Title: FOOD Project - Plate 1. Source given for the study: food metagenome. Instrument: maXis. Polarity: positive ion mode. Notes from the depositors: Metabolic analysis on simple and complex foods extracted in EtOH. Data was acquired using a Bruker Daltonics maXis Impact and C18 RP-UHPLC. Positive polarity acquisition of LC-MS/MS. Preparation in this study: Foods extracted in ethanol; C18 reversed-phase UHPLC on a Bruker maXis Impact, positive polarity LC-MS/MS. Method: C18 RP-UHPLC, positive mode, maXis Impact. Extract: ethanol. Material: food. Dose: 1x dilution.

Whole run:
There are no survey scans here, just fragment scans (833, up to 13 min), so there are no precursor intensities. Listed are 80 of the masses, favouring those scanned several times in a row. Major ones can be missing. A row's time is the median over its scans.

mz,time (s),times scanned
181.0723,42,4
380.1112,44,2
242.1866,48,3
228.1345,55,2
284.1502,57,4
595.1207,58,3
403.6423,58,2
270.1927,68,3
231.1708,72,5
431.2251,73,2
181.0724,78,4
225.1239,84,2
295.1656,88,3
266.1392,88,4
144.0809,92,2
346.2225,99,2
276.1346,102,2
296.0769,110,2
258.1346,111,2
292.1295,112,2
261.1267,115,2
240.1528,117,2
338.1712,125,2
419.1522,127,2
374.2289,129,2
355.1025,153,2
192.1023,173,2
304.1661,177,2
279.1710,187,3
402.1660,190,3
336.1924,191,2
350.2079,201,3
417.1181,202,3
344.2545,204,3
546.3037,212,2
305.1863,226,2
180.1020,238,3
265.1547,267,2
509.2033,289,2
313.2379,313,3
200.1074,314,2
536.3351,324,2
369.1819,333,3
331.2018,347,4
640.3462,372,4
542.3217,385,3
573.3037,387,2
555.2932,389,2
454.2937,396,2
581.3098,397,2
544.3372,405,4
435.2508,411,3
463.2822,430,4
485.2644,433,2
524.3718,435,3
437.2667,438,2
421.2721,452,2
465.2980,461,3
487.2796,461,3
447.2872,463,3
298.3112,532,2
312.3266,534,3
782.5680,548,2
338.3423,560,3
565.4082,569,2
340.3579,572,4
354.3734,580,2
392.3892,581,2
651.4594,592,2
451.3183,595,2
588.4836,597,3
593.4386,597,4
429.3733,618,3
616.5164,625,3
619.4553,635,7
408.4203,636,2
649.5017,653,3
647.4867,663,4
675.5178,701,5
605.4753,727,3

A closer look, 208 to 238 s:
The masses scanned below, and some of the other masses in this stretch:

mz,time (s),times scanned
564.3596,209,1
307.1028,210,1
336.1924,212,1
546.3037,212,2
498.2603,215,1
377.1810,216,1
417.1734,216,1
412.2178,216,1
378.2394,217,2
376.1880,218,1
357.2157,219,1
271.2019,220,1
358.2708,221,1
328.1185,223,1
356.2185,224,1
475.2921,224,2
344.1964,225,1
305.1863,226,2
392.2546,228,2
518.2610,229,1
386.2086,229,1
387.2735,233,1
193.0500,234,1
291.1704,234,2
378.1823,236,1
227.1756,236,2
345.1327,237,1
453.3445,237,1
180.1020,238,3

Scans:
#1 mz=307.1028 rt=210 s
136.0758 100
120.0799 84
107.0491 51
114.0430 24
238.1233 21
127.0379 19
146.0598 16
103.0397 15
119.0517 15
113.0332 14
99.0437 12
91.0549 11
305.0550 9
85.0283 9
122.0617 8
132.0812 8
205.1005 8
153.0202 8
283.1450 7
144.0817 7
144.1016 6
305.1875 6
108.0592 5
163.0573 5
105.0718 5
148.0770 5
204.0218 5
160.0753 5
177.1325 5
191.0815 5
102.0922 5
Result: By mass alone: 136.0758 C8H10NO+, 107.0491 C7H7O+, 91.0549 C7H7+, 85.0283 C4H5O2+.

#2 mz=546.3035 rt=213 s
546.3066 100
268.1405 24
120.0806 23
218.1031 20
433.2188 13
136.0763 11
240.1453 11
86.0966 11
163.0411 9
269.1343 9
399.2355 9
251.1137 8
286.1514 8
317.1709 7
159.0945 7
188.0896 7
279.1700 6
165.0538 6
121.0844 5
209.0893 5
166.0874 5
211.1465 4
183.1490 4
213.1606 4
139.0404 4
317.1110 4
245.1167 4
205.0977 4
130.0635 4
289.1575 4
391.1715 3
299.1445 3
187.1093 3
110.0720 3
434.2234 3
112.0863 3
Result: Likely formula C26H39N7O6 ([M+H]+, ion C26H40N7O6+). Likely class: Polypeptides. A better scan would help confirm this.
Candidates for C26H39N7O6 [M+H]+, with the chance of each:
- CC(C)CC(NC(=O)C(CCCNC(=N)N)NC(=O)C1CCC(=O)N1)C(=O)NC(Cc1ccccc1)C(=O)O (in silico) 0.07
- CCC(C)C(NC(=O)C(CCCNC(=N)N)NC(=O)C1CCC(=O)N1)C(=O)NC(Cc1ccccc1)C(=O)O (in silico) 0.07
- other 0.86
Peak formulas, by exact mass:
- m/z 86.0966 C5H12N+
- m/z 110.0720 C5H8N3+
- m/z 112.0863 C5H10N3+
- m/z 120.0806 C8H10N+
- m/z 136.0763 C8H10NO+
- m/z 166.0874 C9H12NO2+
- m/z 183.1490 C10H19N2O+
- m/z 205.0977 C11H13N2O2+
- m/z 213.1606 C11H21N2O2+
- m/z 245.1167 C15H17O3+
- m/z 251.1137 C11H15N4O3+
- m/z 268.1405 C11H18N5O3+
- m/z 279.1700 C15H23N2O3+
- m/z 286.1514 C11H20N5O4+
- m/z 289.1575 C19H19N3+•
- m/z 317.1110 C14H15N5O4+•
- m/z 317.1709 C14H25N2O6+
- m/z 391.1715 C17H23N6O5+
- m/z 399.2355 C17H31N6O5+
- m/z 433.2188 C20H29N6O5+
- m/z 546.3066 C26H40N7O6+ (precursor)

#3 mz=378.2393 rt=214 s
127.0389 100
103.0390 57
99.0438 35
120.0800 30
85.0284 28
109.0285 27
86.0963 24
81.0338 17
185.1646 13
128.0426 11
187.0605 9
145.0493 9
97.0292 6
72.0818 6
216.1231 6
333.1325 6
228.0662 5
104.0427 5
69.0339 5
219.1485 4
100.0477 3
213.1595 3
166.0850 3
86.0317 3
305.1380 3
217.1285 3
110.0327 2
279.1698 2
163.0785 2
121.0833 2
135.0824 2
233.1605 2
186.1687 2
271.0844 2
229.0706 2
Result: Tentative composition C20H32N3O4+.
Peak formulas, by exact mass:
- m/z 69.0339 C4H5O+
- m/z 72.0818 C4H10N+
- m/z 81.0338 C5H5O+
- m/z 85.0284 C4H5O2+
- m/z 86.0963 C5H12N+
- m/z 97.0292 C5H5O2+
- m/z 99.0438 C5H7O2+
- m/z 103.0390 C4H7O3+
- m/z 109.0285 C6H5O2+
- m/z 120.0800 C8H10N+
- m/z 127.0389 C6H7O3+
- m/z 145.0493 C6H9O4+
- m/z 185.1646 C10H21N2O+
- m/z 216.1231 C10H18NO4+

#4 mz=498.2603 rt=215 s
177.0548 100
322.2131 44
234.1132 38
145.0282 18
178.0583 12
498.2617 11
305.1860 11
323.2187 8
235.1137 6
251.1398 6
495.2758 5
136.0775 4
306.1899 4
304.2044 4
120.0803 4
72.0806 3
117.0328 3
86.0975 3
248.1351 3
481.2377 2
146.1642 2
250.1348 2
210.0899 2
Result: Tentative: Di-feruloyl-spermidine (C27H35N3O6, [M+H]+), c1c(C=CC(=O)NCCCNCCCCNC(=O)C=Cc2ccc(O)c(OC)c2)ccc(O)c1OC, or a close isomer. Class: Benzenoids / Phenols.
Peak formulas, by exact mass:
- m/z 145.0282 C9H5O2+
- m/z 177.0548 C10H9O3+
- m/z 234.1132 C13H16NO3+
- m/z 305.1860 C17H25N2O3+
- m/z 322.2131 C17H28N3O3+
- m/z 498.2617 C27H36N3O6+ (precursor)

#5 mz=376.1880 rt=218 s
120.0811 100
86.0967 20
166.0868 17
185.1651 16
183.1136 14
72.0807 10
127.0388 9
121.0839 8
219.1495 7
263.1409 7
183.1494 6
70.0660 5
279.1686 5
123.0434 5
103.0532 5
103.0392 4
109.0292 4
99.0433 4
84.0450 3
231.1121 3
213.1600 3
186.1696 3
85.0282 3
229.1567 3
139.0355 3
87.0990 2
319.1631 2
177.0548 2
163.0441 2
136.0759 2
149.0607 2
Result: By mass alone: 166.0868 C9H12NO2+, 127.0388 C6H7O3+, 120.0811 C8H10N+, 86.0967 C5H12N+, 72.0807 C4H10N+.

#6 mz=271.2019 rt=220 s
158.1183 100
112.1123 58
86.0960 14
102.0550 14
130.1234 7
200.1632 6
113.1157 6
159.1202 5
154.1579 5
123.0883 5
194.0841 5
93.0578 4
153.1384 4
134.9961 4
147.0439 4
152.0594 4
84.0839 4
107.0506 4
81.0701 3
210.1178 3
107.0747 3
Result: Likely formula C14H26N2O3 ([M+H]+, ion C14H27N2O3+). Likely class: Carboxylic acids and derivatives.
Candidates for C14H26N2O3 [M+H]+, with the chance of each:
- CC(C)CC(NC(C)C(=O)NC1CCCC1)C(=O)O 0.45
- CC(C)CC(NC(C)C(=O)N1CCCCC1)C(=O)O 0.19
- other 0.36
Peak formulas, by exact mass:
- m/z 86.0960 C5H12N+
- m/z 102.0550 C4H8NO2+
- m/z 112.1123 C7H14N+
- m/z 130.1234 C7H16NO+
- m/z 147.0439 C9H7O2+
- m/z 153.1384 C9H17N2+
- m/z 158.1183 C8H16NO2+

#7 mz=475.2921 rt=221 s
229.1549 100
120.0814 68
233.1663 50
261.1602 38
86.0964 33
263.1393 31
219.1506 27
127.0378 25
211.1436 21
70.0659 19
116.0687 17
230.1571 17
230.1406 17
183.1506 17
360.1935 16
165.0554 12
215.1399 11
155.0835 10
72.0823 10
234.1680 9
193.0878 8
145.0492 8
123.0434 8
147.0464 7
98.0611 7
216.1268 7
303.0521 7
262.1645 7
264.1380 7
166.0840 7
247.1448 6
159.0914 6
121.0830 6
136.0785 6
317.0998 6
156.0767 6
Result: Likely formula C25H38N4O5 ([M+H]+, ion C25H39N4O5+).
Peak formulas, by exact mass:
- m/z 70.0659 C4H8N+
- m/z 86.0964 C5H12N+
- m/z 98.0611 C5H8NO+
- m/z 120.0814 C8H10N+
- m/z 123.0434 C7H7O2+
- m/z 127.0378 C4H5N3O2+•
- m/z 145.0492 C6H9O4+
- m/z 156.0767 C6H10N3O2+
- m/z 159.0914 C10H11N2+
- m/z 165.0554 C9H9O3+
- m/z 211.1436 C11H19N2O2+
- m/z 215.1399 C10H19N2O3+
- m/z 229.1549 C11H21N2O3+
- m/z 230.1406 C14H18N2O+•
- m/z 247.1448 C14H19N2O2+
- m/z 261.1602 C15H21N2O2+
- m/z 263.1393 C14H19N2O3+

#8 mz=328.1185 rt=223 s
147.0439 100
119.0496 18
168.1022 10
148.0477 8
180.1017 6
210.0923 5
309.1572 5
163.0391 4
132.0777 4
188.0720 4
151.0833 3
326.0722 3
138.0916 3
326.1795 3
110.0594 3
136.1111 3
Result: Ion formula C18H18NO5+; adduct and structure open.
Peak formulas, by exact mass:
- m/z 119.0496 C8H7O+
- m/z 147.0439 C9H7O2+
- m/z 163.0391 C9H7O3+
- m/z 180.1017 C10H14NO2+
- m/z 210.0923 C14H12NO+

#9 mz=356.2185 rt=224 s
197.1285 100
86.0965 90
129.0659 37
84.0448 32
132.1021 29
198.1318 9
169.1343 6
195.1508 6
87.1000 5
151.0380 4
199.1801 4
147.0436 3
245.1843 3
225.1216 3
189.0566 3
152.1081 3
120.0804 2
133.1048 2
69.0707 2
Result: Ion formula C17H30N3O5+; adduct and structure open.
Peak formulas, by exact mass:
- m/z 84.0448 C4H6NO+
- m/z 86.0965 C5H12N+
- m/z 129.0659 C5H9N2O2+
- m/z 132.1021 C6H14NO2+
- m/z 169.1343 C9H17N2O+
- m/z 197.1285 C10H17N2O2+
- m/z 199.1801 C11H23N2O+

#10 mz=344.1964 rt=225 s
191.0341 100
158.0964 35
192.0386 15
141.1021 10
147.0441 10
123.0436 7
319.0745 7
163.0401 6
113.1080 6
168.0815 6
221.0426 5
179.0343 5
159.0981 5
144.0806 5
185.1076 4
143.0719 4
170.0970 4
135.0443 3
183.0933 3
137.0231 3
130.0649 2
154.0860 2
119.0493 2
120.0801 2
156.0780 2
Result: By mass alone: 168.0815 C12H10N+, 158.0964 C11H12N+, 141.1021 C7H13N2O+, 113.1080 C6H13N2+.

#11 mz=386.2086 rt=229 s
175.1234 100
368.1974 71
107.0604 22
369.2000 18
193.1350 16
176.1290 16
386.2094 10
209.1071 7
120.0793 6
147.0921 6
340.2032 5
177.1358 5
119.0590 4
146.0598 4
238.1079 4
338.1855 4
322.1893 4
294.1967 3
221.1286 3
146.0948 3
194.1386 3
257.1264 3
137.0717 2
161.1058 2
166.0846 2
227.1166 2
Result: Likely formula C21H27N3O4 ([M+H]+, ion C21H28N3O4+). Likely class: Carboxylic acids and derivatives.
Peak formulas, by exact mass:
- m/z 107.0604 C6H7N2+
- m/z 147.0921 C9H11N2+
- m/z 175.1234 C11H15N2+
- m/z 209.1071 C14H13N2+
- m/z 340.2032 C20H26N3O2+ (CH2O2 lost)
- m/z 368.1974 C21H26N3O3+ (H2O lost)
- m/z 386.2094 C21H28N3O4+ (precursor)

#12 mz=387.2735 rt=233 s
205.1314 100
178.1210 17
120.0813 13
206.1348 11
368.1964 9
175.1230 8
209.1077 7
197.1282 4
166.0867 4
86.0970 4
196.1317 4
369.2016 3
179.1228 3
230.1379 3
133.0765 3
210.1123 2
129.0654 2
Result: Ion formula C20H36N4NaO2+; adduct and structure open.
Peak formulas, by exact mass:
- m/z 120.0813 C8H10N+
- m/z 175.1230 C11H15N2+
- m/z 178.1210 C9H17NNaO+
- m/z 197.1282 C10H17N2O2+
- m/z 205.1314 C10H18N2NaO+
- m/z 209.1077 C14H13N2+

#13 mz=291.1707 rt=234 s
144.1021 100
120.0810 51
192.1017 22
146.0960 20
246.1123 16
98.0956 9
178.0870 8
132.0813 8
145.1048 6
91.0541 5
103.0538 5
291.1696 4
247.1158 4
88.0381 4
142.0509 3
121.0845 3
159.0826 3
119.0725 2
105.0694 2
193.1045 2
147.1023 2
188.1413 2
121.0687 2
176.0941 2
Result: Likely formula C16H22N2O3 ([M+H]+, ion C16H23N2O3+).
Peak formulas, by exact mass:
- m/z 91.0541 C7H7+
- m/z 98.0956 C6H12N+
- m/z 103.0538 C8H7+
- m/z 120.0810 C8H10N+
- m/z 132.0813 C9H10N+
- m/z 144.1021 C7H14NO2+
- m/z 146.0960 C10H12N+
- m/z 178.0870 C10H12NO2+
- m/z 192.1017 C11H14NO2+ (C5H9NO lost)
- m/z 246.1123 C14H16NO3+ (C2H7N lost)
- m/z 291.1696 C16H23N2O3+ (precursor)

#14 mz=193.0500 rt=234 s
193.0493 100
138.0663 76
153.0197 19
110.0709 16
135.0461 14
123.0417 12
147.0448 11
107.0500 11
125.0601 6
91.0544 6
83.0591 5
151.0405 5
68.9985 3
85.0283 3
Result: Tentative composition C10H9O4+. This spectrum alone may not be enough to confirm it.

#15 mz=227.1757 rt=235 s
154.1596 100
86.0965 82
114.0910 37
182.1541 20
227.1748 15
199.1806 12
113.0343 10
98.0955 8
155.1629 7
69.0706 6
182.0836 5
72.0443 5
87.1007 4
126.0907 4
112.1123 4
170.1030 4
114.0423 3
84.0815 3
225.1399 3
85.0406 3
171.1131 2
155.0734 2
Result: Ion formula C12H23N2O2+; adduct and structure open.
Peak formulas, by exact mass:
- m/z 69.0706 C5H9+
- m/z 72.0443 C3H6NO+
- m/z 86.0965 C5H12N+
- m/z 113.0343 C4H5N2O2+
- m/z 114.0910 C6H12NO+
- m/z 126.0907 C7H12NO+
- m/z 154.1596 C10H20N+ (C2H3NO2 lost)
- m/z 182.1541 C11H20NO+ (CH3NO lost)
- m/z 199.1806 C11H23N2O+ (CO lost)
- m/z 227.1748 C12H23N2O2+ (precursor)

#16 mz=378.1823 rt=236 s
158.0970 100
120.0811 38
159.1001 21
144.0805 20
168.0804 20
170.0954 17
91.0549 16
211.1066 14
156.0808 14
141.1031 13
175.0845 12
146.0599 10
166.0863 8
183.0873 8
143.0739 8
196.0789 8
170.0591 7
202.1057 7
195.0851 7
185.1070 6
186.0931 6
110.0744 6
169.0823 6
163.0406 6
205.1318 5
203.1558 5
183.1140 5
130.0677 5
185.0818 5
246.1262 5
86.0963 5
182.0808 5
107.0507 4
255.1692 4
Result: Likely formula C22H23N3O3 ([M+H]+, ion C22H24N3O3+). Likely class: Carboxylic acids and derivatives.
Candidates for C22H23N3O3 [M+H]+, with the chance of each:
- CC1NC(C(=O)NC(Cc2ccccc2)C(=O)O)Cc2c1[nH]c1ccccc21 (in silico) 0.18
- other 0.82
Peak formulas, by exact mass:
- m/z 86.0963 C5H12N+
- m/z 91.0549 C7H7+
- m/z 120.0811 C8H10N+
- m/z 141.1031 C7H13N2O+
- m/z 144.0805 C10H10N+
- m/z 146.0599 C9H8NO+
- m/z 156.0808 C11H10N+
- m/z 158.0970 C11H12N+
- m/z 166.0863 C9H12NO2+
- m/z 168.0804 C12H10N+
- m/z 182.0808 C9H12NO3+
- m/z 185.1070 C12H13N2+

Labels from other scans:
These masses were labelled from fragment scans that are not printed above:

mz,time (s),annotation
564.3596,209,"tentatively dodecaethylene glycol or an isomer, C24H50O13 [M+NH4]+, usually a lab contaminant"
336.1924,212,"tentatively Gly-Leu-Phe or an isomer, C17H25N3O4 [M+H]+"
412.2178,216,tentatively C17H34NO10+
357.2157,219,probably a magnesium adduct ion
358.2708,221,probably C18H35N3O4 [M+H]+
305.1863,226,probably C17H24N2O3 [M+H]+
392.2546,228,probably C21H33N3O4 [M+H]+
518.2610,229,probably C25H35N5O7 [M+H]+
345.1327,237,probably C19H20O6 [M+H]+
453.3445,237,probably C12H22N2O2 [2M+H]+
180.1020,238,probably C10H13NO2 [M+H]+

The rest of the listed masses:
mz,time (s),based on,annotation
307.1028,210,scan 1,unknown
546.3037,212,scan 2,probably C26H39N7O6 [M+H]+
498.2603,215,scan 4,"tentatively Di-feruloyl-spermidine or an isomer, C27H35N3O6 [M+H]+"
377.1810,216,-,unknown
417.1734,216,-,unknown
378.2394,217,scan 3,tentatively C20H32N3O4+
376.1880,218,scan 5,unknown
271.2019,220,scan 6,probably C14H26N2O3 [M+H]+
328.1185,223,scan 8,C18H18NO5+
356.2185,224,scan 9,C17H30N3O5+
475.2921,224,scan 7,probably C25H38N4O5 [M+H]+
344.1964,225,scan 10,unknown
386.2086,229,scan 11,probably C21H27N3O4 [M+H]+
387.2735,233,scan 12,C20H36N4NaO2+
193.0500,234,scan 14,tentatively C10H9O4+
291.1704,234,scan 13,probably C16H22N2O3 [M+H]+
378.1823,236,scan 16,probably C22H23N3O3 [M+H]+
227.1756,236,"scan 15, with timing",probably [M+H]+ of the molecule that gives 453.3445 (C12H22N2O2)

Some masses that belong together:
- At 237 s, 2 masses probably come from one molecule, C12H22N2O2: 453.3445 [2M+H]+ and 227.1756 [M+H]+.